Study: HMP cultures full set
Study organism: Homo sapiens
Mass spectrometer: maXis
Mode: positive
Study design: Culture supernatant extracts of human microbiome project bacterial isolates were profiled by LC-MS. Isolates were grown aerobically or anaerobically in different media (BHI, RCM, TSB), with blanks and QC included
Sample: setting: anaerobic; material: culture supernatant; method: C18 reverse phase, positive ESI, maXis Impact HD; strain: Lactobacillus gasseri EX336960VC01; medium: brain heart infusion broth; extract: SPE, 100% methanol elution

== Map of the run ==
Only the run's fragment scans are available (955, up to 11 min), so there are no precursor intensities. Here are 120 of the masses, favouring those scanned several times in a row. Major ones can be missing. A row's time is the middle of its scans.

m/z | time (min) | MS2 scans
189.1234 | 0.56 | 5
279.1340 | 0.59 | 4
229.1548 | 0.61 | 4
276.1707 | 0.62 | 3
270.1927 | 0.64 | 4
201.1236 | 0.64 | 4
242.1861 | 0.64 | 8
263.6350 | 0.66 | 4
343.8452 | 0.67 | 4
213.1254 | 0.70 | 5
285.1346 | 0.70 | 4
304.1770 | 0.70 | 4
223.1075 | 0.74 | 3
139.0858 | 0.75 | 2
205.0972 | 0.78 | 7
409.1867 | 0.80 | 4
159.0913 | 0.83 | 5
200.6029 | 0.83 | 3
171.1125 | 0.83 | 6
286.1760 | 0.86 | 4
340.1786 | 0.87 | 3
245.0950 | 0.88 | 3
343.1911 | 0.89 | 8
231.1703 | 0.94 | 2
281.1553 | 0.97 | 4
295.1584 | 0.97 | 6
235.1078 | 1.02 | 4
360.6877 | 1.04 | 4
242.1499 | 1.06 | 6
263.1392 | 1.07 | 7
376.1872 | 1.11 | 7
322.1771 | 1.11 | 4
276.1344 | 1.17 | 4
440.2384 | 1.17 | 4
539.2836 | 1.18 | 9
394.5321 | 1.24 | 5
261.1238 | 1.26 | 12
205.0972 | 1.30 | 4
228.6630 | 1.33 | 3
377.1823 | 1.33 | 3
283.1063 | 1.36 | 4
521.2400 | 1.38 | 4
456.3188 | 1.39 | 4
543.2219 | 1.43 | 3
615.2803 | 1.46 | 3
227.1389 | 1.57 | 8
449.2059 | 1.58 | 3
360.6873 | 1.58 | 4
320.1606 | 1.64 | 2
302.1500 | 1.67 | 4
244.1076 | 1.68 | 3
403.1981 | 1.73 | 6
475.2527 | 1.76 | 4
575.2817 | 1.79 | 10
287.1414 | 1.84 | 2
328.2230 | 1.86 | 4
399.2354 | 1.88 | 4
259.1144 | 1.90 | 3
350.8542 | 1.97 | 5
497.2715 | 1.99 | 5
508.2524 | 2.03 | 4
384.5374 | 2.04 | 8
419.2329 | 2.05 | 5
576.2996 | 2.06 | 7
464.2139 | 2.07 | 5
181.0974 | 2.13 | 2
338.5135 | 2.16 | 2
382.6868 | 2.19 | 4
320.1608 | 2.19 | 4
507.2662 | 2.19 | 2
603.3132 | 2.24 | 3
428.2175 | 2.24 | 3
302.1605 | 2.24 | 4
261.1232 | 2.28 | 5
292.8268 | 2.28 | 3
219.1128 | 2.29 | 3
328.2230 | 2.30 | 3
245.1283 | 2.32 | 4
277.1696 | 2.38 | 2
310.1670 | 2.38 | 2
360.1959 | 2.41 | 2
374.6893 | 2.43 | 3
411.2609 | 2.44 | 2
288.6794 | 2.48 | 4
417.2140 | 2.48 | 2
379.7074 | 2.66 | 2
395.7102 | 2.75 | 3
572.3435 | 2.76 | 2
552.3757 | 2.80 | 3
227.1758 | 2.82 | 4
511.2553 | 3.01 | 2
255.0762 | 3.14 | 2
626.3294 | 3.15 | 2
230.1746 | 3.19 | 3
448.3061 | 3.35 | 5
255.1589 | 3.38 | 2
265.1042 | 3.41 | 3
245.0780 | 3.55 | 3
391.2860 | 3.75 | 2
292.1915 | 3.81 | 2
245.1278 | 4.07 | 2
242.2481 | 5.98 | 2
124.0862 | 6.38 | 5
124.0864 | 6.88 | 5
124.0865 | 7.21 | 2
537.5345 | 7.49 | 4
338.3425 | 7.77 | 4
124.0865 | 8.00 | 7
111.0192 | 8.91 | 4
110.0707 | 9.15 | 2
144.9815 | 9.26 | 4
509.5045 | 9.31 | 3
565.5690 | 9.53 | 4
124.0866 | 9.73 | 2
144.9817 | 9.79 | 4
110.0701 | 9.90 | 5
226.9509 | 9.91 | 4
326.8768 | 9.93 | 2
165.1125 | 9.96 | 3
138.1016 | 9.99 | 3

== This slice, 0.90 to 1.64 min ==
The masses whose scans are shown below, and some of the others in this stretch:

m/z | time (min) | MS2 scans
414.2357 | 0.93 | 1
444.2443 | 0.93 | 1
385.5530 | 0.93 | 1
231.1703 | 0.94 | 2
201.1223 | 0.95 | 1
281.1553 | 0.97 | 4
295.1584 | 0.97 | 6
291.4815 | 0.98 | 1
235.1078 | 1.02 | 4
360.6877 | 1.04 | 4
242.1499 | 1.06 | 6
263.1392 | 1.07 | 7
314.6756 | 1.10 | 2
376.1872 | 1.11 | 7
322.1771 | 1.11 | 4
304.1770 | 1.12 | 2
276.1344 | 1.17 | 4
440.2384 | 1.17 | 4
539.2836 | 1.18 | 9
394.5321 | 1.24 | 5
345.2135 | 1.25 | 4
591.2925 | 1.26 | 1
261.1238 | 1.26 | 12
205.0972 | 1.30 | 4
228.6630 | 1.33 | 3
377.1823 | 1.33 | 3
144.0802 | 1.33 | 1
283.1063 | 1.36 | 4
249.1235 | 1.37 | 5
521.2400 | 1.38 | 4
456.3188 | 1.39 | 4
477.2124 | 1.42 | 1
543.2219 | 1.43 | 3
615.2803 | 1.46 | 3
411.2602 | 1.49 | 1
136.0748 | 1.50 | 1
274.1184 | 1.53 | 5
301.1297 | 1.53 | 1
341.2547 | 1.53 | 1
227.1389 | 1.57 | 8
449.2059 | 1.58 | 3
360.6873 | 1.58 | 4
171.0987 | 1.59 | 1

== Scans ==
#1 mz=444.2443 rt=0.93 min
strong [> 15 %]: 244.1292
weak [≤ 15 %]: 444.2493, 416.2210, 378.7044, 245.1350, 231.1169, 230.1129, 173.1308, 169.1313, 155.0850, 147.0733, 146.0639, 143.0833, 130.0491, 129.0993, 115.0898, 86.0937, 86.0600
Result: Ion C19H34N5O7+, likely [M+H]+ of C19H33N5O7; structure open. This scan alone may not settle the call. (p = 0.83).
Fragment ions: 244.1292: C10H18N3O4+ | 230.1129: C9H16N3O4+ | 173.1308: C13H17+ | 155.0850: C12H11+ | 130.0491: C5H8NO3+ | 86.0600: C4H8NO+

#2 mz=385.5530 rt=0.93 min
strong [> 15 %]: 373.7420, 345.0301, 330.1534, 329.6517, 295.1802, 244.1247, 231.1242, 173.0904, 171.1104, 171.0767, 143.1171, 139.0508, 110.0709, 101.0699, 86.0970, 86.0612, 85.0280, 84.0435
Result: Low-mass fragments fit 101.0699 C4H9N2O+, 86.0970 C5H12N+, 85.0280 C4H5O2+. Often a marker: 86.0970 (leucine or isoleucine immonium); isomers are possible.

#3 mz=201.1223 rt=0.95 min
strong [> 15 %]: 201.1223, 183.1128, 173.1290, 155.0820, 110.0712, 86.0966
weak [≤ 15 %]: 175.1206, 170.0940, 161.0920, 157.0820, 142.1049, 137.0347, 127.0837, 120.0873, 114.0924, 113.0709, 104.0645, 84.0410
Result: Ion C9H17N2O3+, likely [M+H]+ of C9H16N2O3; structure open. This scan alone may not settle the call. (p = 0.92).
Fragment ions: 201.1223: precursor | 183.1128: C9H15N2O2+ (loss of H2O) | 173.1290: C8H17N2O2+ (loss of CO) | 161.0920: C6H13N2O3+ (loss of C3H4) | 155.0820: C7H11N2O2+ (loss of C2H6O) | 113.0709: C5H9N2O+ (loss of C4H8O2) | 86.0966: C5H12N+ (loss of C4H5NO3)
Chance of each structure for C9H16N2O3 [M+H]+: CC(C)CC1N=C(O)C(CO)N=C1O: 0.29 | Cyclo-(Ile-Ser), CCC(C)C1NC(=O)C(CO)NC1=O: 0.14 | 1,3-diethyl-6-(hydroxymethyl)piperazine-2,5-dione, CCC1NC(=O)C(CO)N(CC)C1=O: 0.05 | something else: 0.52

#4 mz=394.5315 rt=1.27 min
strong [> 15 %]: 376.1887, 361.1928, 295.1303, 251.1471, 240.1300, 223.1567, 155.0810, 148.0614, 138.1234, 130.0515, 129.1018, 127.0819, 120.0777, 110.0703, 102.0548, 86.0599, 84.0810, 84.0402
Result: Low-mass fragments fit 102.0548 C4H8NO2+, 86.0599 C4H8NO+, 84.0810 C5H10N+. Often a marker: 84.0810 (lysine or pipecolate immonium); isomers are possible.

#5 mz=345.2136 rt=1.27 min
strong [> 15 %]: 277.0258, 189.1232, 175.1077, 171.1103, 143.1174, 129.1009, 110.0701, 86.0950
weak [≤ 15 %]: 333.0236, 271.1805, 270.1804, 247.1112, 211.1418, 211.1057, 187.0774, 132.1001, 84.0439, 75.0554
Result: Best ion formula, uncertain: C15H29N4O5+. This scan alone may not settle the call. (p = 0.77).
Fragment ions: 270.1804: C13H24N3O3+ (loss of C2H5NO2) | 211.1418: C11H19N2O2+ (loss of C4H10N2O3) | 211.1057: C10H15N2O3+ (loss of C5H14N2O2) | 189.1232: C8H17N2O3+ (loss of C7H12N2O2) | 175.1077: C7H15N2O3+ (loss of C8H14N2O2) | 143.1174: C7H15N2O+ | 129.1009: C6H13N2O+ | 110.0701: C5H8N3+ | 86.0950: C5H12N+ | 84.0439: C4H6NO+ | 75.0554: C2H7N2O+

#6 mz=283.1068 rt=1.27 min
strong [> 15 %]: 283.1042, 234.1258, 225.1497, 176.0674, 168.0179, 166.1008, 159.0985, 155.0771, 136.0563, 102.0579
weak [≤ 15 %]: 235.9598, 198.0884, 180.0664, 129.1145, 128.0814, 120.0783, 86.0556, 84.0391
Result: Best ion formula, uncertain: C14H16N2NaO3+. This ion alone may not settle the call. Some main peaks are unassigned, so the spectrum may be mixed.

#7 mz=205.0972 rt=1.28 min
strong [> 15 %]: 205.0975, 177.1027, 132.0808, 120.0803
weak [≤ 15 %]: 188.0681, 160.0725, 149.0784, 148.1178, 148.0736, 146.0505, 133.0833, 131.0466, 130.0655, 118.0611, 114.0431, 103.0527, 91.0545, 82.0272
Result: Tentatively O=C1CNC(=O)C(Cc2ccccc2)N1 or a related isomer (C11H12N2O2, [M+H]+). (p = 0.55). Likely class: Carboxylic acids and derivatives.
Fragment ions: 205.0975: precursor | 177.1027: C10H13N2O+ (loss of CO) | 132.0808: C9H10N+ (loss of C2H3NO2) | 130.0655: C9H8N+ (loss of C2H5NO2) | 103.0527: C8H7+ (loss of C3H6N2O2) | 91.0545: C7H7+ (loss of C4H6N2O2)

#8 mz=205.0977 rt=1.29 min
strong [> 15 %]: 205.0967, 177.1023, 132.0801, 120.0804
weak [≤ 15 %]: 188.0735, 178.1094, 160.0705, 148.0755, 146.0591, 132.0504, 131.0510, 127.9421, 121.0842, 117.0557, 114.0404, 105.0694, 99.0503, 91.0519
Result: Ion C11H13N2O2+, likely [M+H]+ of C11H12N2O2; structure open. This scan alone may not settle the call. (p = 0.91).
Fragment ions: 205.0967: precursor | 177.1023: C10H13N2O+ (loss of CO) | 148.0755: C9H10NO+ (loss of C2H3NO) | 132.0801: C9H10N+ (loss of C2H3NO2)
Chance of each structure for C11H12N2O2 [M+H]+: O=C1CNC(=O)C(Cc2ccccc2)N1: 0.38 | 5-benzyl-1,3-diazinane-4,6-dione, O=C1NCNC(=O)C1Cc1ccccc1: 0.03 | something else: 0.59

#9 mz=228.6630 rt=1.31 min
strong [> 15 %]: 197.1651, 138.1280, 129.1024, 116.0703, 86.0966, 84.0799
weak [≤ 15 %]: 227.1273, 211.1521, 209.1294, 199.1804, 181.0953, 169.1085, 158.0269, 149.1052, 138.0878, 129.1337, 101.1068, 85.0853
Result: Unknown.

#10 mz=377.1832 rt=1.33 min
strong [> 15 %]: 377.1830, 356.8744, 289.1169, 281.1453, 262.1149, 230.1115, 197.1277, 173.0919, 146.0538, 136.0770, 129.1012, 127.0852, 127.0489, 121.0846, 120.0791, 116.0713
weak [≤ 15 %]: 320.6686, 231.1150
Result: Low-mass fragments fit 116.0713 C5H10NO2+.

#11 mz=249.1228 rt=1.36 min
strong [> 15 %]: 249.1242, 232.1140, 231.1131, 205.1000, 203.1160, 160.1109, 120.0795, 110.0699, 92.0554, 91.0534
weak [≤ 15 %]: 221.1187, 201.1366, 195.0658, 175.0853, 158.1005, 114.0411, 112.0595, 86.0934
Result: Ion C13H17N2O3+, likely [M+H]+ of C13H16N2O3; structure open. (p = 0.81).
Fragment ions: 249.1242: precursor | 231.1131: C13H15N2O2+ (loss of H2O) | 203.1160: C12H15N2O+ (loss of CH2O2) | 195.0658: C13H9NO+• | 175.0853: C10H11N2O+ (loss of C3H6O2) | 160.1109: C11H14N+ (loss of C2H3NO3) | 91.0534: C7H7+ (loss of C6H10N2O3)
Chance of each structure for C13H16N2O3 [M+H]+: 5-benzyl-3-(2-hydroxypropyl)imidazolidine-2,4-dione, CC(O)CN1C(=O)NC(Cc2ccccc2)C1=O: 0.05 | 3-benzyl-6-(2-hydroxyethyl)piperazine-2,5-dione, O=C1NC(Cc2ccccc2)C(=O)NC1CCO: 0.05 | something else: 0.90

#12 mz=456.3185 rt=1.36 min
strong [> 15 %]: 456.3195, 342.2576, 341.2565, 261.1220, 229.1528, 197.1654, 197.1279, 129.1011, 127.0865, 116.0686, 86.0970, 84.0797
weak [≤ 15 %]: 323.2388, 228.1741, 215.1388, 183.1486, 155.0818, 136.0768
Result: Ion C22H42N5O5+, likely [M+H]+ of C22H41N5O5; structure open. (p = 0.75).
Fragment ions: 456.3195: precursor | 229.1528: C11H21N2O3+ | 228.1741: C16H22N+ | 215.1388: C10H19N2O3+ | 197.1654: C11H21N2O+ | 197.1279: C10H17N2O2+ | 183.1486: C10H19N2O+ | 155.0818: C7H11N2O2+ | 129.1011: C6H13N2O+ | 127.0865: C6H11N2O+ | 86.0970: C5H12N+ | 84.0797: C5H10N+

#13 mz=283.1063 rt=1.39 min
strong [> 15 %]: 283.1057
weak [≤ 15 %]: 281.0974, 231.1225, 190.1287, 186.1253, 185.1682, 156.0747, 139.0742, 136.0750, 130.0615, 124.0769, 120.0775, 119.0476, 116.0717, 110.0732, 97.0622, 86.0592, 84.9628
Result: Best ion formula, uncertain: C14H16N2NaO3+. This ion alone may not settle the call.

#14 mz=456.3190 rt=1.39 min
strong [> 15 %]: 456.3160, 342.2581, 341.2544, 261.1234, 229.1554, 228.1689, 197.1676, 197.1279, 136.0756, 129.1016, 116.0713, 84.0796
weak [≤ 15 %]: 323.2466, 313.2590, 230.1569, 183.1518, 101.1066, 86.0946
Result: Ion C22H42N5O5+, likely [M+H]+ of C22H41N5O5; structure open. (p = 0.78).
Fragment ions: 456.3160: precursor | 341.2544: C17H33N4O3+ (loss of C5H9NO2) | 313.2590: C16H33N4O2+ (loss of C6H9NO3) | 229.1554: C11H21N2O3+ | 228.1689: C11H22N3O2+ | 197.1279: C10H17N2O2+ | 136.0756: C8H10NO+ | 129.1016: C6H13N2O+ | 116.0713: C5H10NO2+ | 101.1066: C5H13N2+ | 84.0796: C5H10N+

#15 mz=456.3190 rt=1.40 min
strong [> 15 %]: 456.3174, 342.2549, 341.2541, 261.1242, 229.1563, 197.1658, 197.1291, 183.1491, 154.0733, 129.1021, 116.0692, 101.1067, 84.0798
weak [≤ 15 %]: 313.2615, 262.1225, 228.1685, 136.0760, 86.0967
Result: Ion C22H42N5O5+, likely [M+H]+ of C22H41N5O5; structure open. (p = 0.79).
Fragment ions: 456.3174: precursor | 341.2541: C17H33N4O3+ (loss of C5H9NO2) | 313.2615: C21H33N2+ | 228.1685: C11H22N3O2+ | 197.1291: C10H17N2O2+ | 183.1491: C10H19N2O+ | 154.0733: C7H10N2O2+• | 136.0760: C8H10NO+ | 129.1021: C6H13N2O+ | 101.1067: C5H13N2+ | 86.0967: C5H12N+ | 84.0798: C5H10N+

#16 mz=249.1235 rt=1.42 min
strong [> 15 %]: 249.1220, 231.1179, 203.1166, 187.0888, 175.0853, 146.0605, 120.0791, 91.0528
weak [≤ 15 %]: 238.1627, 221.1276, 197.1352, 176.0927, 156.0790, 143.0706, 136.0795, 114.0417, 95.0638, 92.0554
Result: Ion C13H17N2O3+, likely [M+H]+ of C13H16N2O3; structure open. (p = 0.75).
Fragment ions: 249.1220: precursor | 221.1276: C12H17N2O2+ (loss of CO) | 203.1166: C12H15N2O+ (loss of CH2O2) | 175.0853: C10H11N2O+ (loss of C3H6O2) | 156.0790: C11H10N+ (loss of C2H7NO3) | 146.0605: C9H8NO+ (loss of C4H9NO2) | 143.0706: C7H11O3+ (loss of C6H6N2) | 91.0528: C7H7+ (loss of C6H10N2O3)
Chance of each structure for C13H16N2O3 [M+H]+: 5-benzyl-3-(2-hydroxypropyl)imidazolidine-2,4-dione, CC(O)CN1C(=O)NC(Cc2ccccc2)C1=O: 0.20 | something else: 0.80

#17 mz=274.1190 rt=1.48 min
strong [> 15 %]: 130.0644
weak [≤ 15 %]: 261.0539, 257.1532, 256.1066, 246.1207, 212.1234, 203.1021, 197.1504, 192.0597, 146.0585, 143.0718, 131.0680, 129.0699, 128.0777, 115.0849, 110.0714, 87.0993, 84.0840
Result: Ion C14H16N3O3+, likely [M+H]+ of C14H15N3O3; structure open. (p = 0.84).
Fragment ions: 256.1066: C14H14N3O2+ (loss of H2O) | 146.0585: C9H8NO+ (loss of C5H8N2O2) | 130.0644: C9H8N+ (loss of C5H8N2O3) | 129.0699: C10H9+ (loss of C4H7N3O3) | 110.0714: C5H8N3+ (loss of C9H8O3)

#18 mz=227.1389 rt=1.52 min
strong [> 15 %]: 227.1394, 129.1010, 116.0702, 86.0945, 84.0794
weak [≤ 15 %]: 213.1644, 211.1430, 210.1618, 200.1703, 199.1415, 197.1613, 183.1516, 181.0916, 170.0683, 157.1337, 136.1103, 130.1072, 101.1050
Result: Ion C11H19N2O3+, likely [M+H]+ of C11H18N2O3; structure open. This scan alone may not settle the call. (p = 0.72).
Fragment ions: 227.1394: precursor | 157.1337: C8H17N2O+ (loss of C3H2O2) | 129.1010: C6H13N2O+ (loss of C5H6O2) | 116.0702: C5H10NO2+ (loss of C6H9NO) | 84.0794: C5H10N+ (loss of C6H9NO3)
Chance of each structure for C11H18N2O3 [M+H]+: cyclo(L-Leu-L-4-Hyp), CC(C)CC1NC(=O)C2CC(O)CN2C1=O: 0.10 | cyclo(2-Hydroxy-Pro-Leu), CC(C)CC1NC(=O)C2(O)CCCN2C1=O: 0.05 | something else: 0.85

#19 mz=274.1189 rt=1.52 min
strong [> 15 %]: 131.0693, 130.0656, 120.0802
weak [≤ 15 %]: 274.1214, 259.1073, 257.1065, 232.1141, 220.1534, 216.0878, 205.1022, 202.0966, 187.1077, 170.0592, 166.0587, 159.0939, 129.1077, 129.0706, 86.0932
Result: Ion C14H16N3O3+, likely [M+H]+ of C14H15N3O3; structure open. (p = 0.80).
Fragment ions: 202.0966: C11H12N3O+ (loss of C3H4O2) | 170.0592: C11H8NO+ (loss of C3H8N2O2) | 130.0656: C9H8N+ (loss of C5H8N2O3) | 129.0706: C10H9+ (loss of C4H7N3O3)

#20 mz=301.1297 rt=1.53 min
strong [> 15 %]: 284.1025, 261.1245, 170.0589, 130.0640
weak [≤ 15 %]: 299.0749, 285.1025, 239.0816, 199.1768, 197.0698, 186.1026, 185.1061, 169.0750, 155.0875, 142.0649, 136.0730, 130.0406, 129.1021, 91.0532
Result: Ion C15H17N4O3+, likely [M+H]+ of C15H16N4O3; structure open. (p = 0.73).
Fragment ions: 284.1025: C15H14N3O3+ (loss of NH3) | 261.1245: C14H17N2O3+ (loss of CN2) | 239.0816: C14H11N2O2+ (loss of CH6N2O) | 197.0698: C12H9N2O+ (loss of C3H8N2O2) | 186.1026: C11H12N3+ (loss of C4H5NO3) | 185.1061: C12H13N2+ (loss of C3H4N2O3) | 170.0589: C11H8NO+ (loss of C4H9N3O2) | 169.0750: C11H9N2+ (loss of C4H8N2O3) | 142.0649: C10H8N+ (loss of C5H9N3O3) | 130.0640: C9H8N+ (loss of C6H9N3O3) | 91.0532: C7H7+

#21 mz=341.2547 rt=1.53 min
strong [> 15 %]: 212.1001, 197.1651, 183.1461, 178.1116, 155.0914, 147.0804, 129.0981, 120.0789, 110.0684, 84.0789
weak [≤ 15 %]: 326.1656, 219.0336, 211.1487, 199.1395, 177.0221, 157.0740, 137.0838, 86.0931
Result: Best ion formula, uncertain: C17H33N4O3+. This scan alone may not settle the call.

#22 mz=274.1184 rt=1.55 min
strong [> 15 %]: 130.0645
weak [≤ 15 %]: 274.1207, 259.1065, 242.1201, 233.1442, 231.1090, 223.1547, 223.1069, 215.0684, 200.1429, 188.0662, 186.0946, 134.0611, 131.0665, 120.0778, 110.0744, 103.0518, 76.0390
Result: Ion C14H16N3O3+, likely [M+H]+ of C14H15N3O3; structure open. (p = 0.90).
Fragment ions: 274.1207: precursor | 215.0684: C13H11O3+ (loss of CH5N3) | 130.0645: C9H8N+ (loss of C5H8N2O3) | 76.0390: C2H6NO2+ (loss of C12H10N2O)

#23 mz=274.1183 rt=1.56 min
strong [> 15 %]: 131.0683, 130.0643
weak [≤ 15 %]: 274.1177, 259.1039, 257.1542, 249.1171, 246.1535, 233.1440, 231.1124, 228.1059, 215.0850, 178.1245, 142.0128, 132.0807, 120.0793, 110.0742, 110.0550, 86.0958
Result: Ion C14H16N3O3+, likely [M+H]+ of C14H15N3O3; structure open. (p = 0.83).
Fragment ions: 274.1177: precursor | 231.1124: C13H15N2O2+ (loss of HNCO) | 132.0807: C9H10N+ (loss of C5H6N2O3) | 130.0643: C9H8N+ (loss of C5H8N2O3)

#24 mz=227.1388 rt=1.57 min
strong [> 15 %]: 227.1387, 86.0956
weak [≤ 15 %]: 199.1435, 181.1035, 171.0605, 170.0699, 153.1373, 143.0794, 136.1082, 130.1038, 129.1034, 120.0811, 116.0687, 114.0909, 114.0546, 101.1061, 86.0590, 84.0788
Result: Ion C11H19N2O3+, likely [M+H]+ of C11H18N2O3; structure open. (p = 0.95). Likely class: Carboxylic acids and derivatives.
Fragment ions: 227.1387: precursor | 199.1435: C10H19N2O2+ (loss of CO) | 153.1373: C9H17N2+ (loss of C2H2O3) | 114.0909: C6H12NO+ (loss of C5H7NO2) | 114.0546: C5H8NO2+ (loss of C6H11NO) | 101.1061: C5H13N2+ (loss of C6H6O3) | 86.0956: C5H12N+ (loss of C6H7NO3) | 86.0590: C4H8NO+ (loss of C7H11NO2)
Chance of each structure for C11H18N2O3 [M+H]+: CCC(C)C1NC(=O)C2CC(O)CN2C1=O: 0.08 | cyclo(L-Leu-L-4-Hyp), CC(C)CC1NC(=O)C2CC(O)CN2C1=O: 0.06 | something else: 0.86

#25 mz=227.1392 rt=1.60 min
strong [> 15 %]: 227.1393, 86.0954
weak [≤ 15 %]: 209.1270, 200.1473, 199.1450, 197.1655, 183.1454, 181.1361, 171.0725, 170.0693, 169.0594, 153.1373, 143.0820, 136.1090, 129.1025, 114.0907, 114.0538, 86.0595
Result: Ion C11H19N2O3+, likely [M+H]+ of C11H18N2O3; structure open. (p = 0.97). Likely class: Carboxylic acids and derivatives.
Fragment ions: 227.1393: precursor | 209.1270: C11H17N2O2+ (loss of H2O) | 199.1450: C10H19N2O2+ (loss of CO) | 170.0693: C7H10N2O3+• | 169.0594: C7H9N2O3+ (loss of C4H10) | 153.1373: C9H17N2+ (loss of C2H2O3) | 143.0820: C6H11N2O2+ (loss of C5H8O) | 129.1025: C6H13N2O+ (loss of C5H6O2) | 114.0907: C6H12NO+ (loss of C5H7NO2) | 114.0538: C5H8NO2+ (loss of C6H11NO) | 86.0954: C5H12N+ (loss of C6H7NO3) | 86.0595: C4H8NO+ (loss of C7H11NO2)
Chance of each structure for C11H18N2O3 [M+H]+: CCC(C)C1NC(=O)C2CC(O)CN2C1=O: 0.08 | cyclo(L-Leu-L-4-Hyp), CC(C)CC1NC(=O)C2CC(O)CN2C1=O: 0.06 | something else: 0.86

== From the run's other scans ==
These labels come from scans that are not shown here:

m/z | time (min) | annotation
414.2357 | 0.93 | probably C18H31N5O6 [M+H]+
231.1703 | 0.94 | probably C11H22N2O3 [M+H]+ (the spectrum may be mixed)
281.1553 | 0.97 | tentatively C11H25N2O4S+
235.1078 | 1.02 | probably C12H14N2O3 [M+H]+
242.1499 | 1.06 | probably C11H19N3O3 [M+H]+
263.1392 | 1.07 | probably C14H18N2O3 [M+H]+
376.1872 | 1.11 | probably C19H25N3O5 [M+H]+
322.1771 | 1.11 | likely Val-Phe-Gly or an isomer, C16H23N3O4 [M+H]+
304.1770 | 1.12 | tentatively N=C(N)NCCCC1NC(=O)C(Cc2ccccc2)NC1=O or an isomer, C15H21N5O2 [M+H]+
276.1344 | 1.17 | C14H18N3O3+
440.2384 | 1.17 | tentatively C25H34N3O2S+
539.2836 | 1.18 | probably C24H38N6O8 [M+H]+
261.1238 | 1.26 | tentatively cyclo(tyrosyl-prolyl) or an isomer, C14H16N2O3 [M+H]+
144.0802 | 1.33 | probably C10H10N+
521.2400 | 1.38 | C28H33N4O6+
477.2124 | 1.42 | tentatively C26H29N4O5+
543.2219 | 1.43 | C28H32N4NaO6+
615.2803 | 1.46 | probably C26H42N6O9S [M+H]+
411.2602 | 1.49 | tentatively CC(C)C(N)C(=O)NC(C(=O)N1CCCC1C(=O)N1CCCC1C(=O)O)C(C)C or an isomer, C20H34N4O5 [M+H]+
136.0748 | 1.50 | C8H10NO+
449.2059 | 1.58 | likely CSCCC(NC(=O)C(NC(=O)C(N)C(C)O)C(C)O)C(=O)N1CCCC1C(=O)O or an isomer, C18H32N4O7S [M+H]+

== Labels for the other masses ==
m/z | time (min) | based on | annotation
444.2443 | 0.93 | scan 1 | probably C19H33N5O7 [M+H]+
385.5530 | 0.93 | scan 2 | not assigned
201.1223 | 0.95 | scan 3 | probably C9H16N2O3 [M+H]+
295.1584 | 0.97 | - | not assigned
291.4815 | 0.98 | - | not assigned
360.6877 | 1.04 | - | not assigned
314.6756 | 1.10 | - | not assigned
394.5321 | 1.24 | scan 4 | not assigned
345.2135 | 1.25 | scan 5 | tentatively C15H29N4O5+
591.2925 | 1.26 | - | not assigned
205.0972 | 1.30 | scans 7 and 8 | tentatively O=C1CNC(=O)C(Cc2ccccc2)N1 or an isomer, C11H12N2O2 [M+H]+
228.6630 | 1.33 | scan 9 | not assigned
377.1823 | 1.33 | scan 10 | not assigned
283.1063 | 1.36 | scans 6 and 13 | tentatively C14H16N2NaO3+ (the spectrum may be mixed)
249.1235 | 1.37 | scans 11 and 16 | probably C13H16N2O3 [M+H]+
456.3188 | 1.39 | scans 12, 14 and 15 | probably C22H41N5O5 [M+H]+
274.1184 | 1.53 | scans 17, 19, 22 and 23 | probably C14H15N3O3 [M+H]+
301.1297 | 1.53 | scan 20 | probably C15H16N4O3 [M+H]+
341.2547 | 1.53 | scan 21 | tentatively C17H33N4O3+
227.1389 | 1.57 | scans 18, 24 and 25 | probably C11H18N2O3 [M+H]+
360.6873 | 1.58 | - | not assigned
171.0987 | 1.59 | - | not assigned